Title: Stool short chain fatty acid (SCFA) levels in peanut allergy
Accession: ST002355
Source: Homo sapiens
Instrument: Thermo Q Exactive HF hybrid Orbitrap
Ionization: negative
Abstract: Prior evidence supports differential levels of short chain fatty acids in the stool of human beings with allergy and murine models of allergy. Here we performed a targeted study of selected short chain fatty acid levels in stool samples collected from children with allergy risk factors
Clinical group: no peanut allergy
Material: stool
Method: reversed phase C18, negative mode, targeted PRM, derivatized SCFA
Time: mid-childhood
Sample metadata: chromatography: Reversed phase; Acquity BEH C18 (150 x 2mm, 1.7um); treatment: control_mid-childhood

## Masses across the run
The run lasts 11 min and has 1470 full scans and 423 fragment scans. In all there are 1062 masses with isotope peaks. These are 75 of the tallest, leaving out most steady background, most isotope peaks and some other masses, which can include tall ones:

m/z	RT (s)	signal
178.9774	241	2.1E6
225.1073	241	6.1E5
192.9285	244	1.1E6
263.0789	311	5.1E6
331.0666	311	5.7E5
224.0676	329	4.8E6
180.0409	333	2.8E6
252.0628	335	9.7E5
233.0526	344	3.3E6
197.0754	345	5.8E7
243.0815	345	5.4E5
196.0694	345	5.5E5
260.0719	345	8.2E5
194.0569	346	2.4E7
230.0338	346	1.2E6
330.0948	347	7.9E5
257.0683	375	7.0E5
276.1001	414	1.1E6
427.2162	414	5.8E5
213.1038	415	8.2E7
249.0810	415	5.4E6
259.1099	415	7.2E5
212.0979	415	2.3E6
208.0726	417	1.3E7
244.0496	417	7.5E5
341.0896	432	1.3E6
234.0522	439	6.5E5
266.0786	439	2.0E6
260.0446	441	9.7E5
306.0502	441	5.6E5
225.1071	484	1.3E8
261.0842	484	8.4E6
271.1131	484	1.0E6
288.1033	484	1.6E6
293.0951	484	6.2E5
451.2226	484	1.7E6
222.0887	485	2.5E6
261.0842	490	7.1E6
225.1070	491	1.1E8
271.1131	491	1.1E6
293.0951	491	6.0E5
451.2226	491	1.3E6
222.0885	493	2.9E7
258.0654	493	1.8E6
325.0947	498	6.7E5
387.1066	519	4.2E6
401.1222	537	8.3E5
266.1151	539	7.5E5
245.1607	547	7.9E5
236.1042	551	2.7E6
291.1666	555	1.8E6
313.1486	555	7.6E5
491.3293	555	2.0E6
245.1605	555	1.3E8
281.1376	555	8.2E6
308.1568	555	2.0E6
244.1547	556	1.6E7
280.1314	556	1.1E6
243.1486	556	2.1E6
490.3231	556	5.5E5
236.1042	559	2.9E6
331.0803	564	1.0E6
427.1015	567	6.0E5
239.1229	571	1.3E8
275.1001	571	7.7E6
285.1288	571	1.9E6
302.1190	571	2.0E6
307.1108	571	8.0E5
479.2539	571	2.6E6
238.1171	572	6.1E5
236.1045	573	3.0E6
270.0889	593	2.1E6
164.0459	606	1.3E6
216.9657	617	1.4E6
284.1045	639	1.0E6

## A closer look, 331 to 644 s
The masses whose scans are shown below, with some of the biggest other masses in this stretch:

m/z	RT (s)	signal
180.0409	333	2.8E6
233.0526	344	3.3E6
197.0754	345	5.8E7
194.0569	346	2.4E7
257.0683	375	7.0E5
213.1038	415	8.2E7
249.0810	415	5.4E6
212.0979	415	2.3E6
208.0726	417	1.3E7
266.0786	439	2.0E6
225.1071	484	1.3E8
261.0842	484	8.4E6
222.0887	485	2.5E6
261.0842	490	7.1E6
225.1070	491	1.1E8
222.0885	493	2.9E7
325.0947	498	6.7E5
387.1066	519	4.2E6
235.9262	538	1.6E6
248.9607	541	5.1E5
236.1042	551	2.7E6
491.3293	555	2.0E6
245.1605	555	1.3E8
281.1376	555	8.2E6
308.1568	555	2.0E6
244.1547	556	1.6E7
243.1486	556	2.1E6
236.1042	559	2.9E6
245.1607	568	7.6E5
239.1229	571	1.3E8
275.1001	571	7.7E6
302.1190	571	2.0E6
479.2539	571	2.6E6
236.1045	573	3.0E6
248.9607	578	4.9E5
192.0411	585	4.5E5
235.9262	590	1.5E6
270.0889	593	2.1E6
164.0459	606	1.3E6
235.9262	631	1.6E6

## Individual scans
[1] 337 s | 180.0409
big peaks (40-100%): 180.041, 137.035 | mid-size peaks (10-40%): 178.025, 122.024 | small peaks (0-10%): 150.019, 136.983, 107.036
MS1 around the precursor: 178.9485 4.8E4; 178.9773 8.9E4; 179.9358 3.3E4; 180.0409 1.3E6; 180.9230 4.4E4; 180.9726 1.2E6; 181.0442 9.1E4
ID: C7H6N3O3-; most likely C7H7N3O3 as [M-H]-. No structure assigned. Estimated probability 0.77. Likely class: Benzene and substituted derivatives.
Peaks: 180.041 C7H6N3O3- precursor; 137.035 C6H5N2O2-; 122.024 C6H4NO2-
Possible structures for C7H7N3O3 [M-H]- (probability): N-(4-nitroanilino)formamide, O=CNNc1ccc([N+](=O)[O-])cc1: 0.23; 2-hydrazinyl-5-nitrobenzaldehyde, NNc1ccc([N+](=O)[O-])cc1C=O: 0.05; something else: 0.72

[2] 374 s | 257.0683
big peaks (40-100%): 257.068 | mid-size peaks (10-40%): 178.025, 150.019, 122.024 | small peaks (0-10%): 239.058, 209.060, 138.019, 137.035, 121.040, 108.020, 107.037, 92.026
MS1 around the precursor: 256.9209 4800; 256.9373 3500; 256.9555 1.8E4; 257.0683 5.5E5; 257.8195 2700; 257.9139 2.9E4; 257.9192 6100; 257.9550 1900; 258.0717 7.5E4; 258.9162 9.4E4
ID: C12H9N4O3-; most likely C12H10N4O3 as [M-H]-. No structure assigned. Estimated probability 0.98.
Peaks: 257.068 C12H9N4O3- precursor; 178.025 C7H4N3O3-; 150.019 C7H4NO3-; 138.019 C6H4NO3-; 137.035 C6H5N2O2-; 122.024 C6H4NO2-; 121.040 C6H5N2O-; 108.020 C4H2N3O-; 107.037 C4H3N4-; 92.026 C4H2N3-
Possible structures for C12H10N4O3 [M-H]- (probability): N'-(4-nitrophenyl)pyridine-4-carbohydrazide, O=C(NNc1ccc([N+](=O)[O-])cc1)c1ccncc1: 0.19; N'-(4-nitrophenyl)pyridine-3-carbohydrazide, O=C(NNc1ccc([N+](=O)[O-])cc1)c1cccnc1: 0.13; N'-(4-nitrophenyl)pyridine-2-carbohydrazide, O=C(NNc1ccc([N+](=O)[O-])cc1)c1ccccn1: 0.09; something else: 0.59

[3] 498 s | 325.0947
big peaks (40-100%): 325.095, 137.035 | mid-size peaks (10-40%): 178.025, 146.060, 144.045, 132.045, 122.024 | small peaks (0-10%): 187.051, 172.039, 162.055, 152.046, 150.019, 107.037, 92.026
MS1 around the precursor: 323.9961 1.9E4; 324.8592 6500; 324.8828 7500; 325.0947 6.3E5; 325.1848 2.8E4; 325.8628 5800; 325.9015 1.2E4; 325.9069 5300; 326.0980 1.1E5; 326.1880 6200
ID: Composition C16H13N4O4-; not identified further. Estimated probability 0.96.
Peaks: 325.095 C16H13N4O4- precursor; 187.051 C10H7N2O2-; 178.025 C7H4N3O3-; 172.039 C10H6NO2-; 162.055 C9H8NO2-; 152.046 C6H6N3O2-; 150.019 C7H4NO3-; 146.060 C9H8NO-; 144.045 C9H6NO-; 137.035 C6H5N2O2-; 132.045 C8H6NO-; 122.024 C6H4NO2-; 107.037 C4H3N4-; 92.026 C4H2N3-

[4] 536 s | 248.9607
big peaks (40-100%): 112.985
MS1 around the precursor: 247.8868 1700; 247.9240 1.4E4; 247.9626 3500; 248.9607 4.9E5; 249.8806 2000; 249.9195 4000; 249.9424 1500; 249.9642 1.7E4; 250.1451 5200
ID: Reads as salt cluster ion (C4H4O8Na3-). This scan alone may not settle the call. Estimated probability 0.95.

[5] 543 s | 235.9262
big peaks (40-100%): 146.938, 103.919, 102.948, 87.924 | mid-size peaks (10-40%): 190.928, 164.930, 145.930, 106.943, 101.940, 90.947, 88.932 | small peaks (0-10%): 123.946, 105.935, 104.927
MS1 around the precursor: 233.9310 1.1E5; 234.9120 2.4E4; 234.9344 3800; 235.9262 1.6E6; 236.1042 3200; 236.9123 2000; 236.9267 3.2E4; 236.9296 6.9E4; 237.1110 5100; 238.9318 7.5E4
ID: Likely inorganic or metal-containing ion. Estimated probability 0.80.

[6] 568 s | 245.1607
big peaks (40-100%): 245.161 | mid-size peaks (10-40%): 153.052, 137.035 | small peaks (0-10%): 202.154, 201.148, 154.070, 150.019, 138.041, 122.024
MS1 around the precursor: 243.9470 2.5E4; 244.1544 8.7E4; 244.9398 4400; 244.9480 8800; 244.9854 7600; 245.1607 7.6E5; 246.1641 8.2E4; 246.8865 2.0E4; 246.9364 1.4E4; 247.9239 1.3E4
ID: Losses from the precursor: HNCO to 202.154.

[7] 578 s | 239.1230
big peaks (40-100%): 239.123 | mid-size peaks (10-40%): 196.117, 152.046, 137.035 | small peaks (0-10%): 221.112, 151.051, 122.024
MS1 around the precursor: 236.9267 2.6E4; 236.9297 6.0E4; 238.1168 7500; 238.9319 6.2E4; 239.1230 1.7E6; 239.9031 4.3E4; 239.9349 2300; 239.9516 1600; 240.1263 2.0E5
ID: Losses from the precursor: HNCO to 196.117.

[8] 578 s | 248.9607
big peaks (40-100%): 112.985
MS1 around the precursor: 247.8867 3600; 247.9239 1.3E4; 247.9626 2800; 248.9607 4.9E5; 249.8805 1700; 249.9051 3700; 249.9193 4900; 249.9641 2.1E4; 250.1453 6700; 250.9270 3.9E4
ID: Likely inorganic or metal-containing ion. Estimated probability 0.65.

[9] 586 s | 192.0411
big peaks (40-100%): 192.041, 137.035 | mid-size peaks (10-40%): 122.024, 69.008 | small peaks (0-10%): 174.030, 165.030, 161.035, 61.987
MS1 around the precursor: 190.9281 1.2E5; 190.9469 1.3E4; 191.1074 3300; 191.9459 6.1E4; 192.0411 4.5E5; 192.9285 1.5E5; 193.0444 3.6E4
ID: C8H6N3O3-; most likely C8H7N3O3 as [M-H]-. No structure assigned. Estimated probability 0.99.
Peaks: 192.041 C8H6N3O3- precursor; 165.030 C7H5N2O3-; 137.035 C6H5N2O2-; 122.024 C6H4NO2-; 69.008 C2HN2O-

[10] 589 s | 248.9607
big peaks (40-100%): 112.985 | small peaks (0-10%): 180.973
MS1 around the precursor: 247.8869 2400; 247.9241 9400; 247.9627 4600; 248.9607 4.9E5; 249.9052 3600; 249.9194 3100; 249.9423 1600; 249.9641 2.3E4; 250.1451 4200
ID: Likely inorganic or metal-containing ion. Estimated probability 0.65.

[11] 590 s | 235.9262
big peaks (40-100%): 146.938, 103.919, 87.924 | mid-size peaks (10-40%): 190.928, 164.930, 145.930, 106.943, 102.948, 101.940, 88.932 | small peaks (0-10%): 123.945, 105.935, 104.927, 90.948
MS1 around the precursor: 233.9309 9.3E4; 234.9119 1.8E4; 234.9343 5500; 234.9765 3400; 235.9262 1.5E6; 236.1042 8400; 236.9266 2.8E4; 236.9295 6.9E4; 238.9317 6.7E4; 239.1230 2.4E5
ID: Likely inorganic or metal-containing ion. Estimated probability 0.80.

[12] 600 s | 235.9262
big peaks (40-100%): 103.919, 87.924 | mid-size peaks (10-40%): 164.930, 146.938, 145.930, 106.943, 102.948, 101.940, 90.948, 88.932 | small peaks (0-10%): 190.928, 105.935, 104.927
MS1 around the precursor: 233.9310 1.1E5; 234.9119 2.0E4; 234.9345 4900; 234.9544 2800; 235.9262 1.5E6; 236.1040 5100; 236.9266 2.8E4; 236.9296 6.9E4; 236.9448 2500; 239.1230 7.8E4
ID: Likely inorganic or metal-containing ion. Estimated probability 0.80.

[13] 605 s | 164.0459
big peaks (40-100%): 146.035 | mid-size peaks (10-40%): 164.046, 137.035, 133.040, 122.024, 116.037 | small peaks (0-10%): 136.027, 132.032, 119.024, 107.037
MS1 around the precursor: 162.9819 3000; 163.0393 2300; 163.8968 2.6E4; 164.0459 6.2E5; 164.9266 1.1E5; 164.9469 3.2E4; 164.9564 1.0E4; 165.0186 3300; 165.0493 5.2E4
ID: Tentative composition C7H6N3O2-. Estimated probability 0.83.
Peaks: 164.046 C7H6N3O2- precursor; 146.035 C7H4N3O-; 137.035 C6H5N2O2-; 122.024 C6H4NO2-

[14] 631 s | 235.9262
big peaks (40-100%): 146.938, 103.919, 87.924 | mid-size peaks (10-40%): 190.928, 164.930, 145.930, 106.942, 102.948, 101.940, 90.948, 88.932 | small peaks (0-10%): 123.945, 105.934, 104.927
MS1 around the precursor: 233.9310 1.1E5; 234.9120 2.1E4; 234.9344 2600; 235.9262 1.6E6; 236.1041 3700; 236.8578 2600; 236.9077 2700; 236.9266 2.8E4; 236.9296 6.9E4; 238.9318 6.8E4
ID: Likely inorganic or metal-containing ion. Estimated probability 0.80.

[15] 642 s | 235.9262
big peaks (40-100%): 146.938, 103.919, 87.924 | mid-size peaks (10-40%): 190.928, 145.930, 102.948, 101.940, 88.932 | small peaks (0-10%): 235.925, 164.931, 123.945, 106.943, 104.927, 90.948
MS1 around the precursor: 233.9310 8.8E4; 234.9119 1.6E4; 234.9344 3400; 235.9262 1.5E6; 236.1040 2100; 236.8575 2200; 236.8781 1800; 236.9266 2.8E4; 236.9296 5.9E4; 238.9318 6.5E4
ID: Likely inorganic or metal-containing ion. Estimated probability 0.80.

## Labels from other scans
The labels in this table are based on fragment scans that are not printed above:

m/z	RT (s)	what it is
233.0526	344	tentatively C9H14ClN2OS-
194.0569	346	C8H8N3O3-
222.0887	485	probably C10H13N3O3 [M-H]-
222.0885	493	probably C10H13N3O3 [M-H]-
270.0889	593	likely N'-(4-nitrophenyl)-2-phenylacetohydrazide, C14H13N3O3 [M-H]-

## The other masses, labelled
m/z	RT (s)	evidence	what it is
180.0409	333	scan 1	probably C7H7N3O3 [M-H]-
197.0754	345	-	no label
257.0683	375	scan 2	probably C12H10N4O3 [M-H]-
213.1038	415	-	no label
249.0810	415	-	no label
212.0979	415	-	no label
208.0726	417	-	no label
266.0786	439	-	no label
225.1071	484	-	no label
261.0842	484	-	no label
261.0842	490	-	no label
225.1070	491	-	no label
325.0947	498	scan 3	C16H13N4O4-
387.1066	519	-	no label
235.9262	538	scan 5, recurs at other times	probably an inorganic or metal-containing ion (perhaps background, or a peak's tail)
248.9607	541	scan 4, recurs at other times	probably a salt cluster ion (perhaps background, or a peak's tail)
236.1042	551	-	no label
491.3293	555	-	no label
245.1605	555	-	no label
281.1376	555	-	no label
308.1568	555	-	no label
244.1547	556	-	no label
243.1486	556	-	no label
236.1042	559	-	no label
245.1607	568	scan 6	no label
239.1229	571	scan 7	no label
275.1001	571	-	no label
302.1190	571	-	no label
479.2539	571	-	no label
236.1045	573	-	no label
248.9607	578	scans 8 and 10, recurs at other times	probably an inorganic or metal-containing ion (perhaps background, or a peak's tail)
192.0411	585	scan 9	probably C8H7N3O3 [M-H]-
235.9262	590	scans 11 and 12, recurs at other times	probably an inorganic or metal-containing ion (perhaps background, or a peak's tail)
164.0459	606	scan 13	tentatively C7H6N3O2-
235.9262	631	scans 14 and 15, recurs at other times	probably an inorganic or metal-containing ion (perhaps background, or a peak's tail)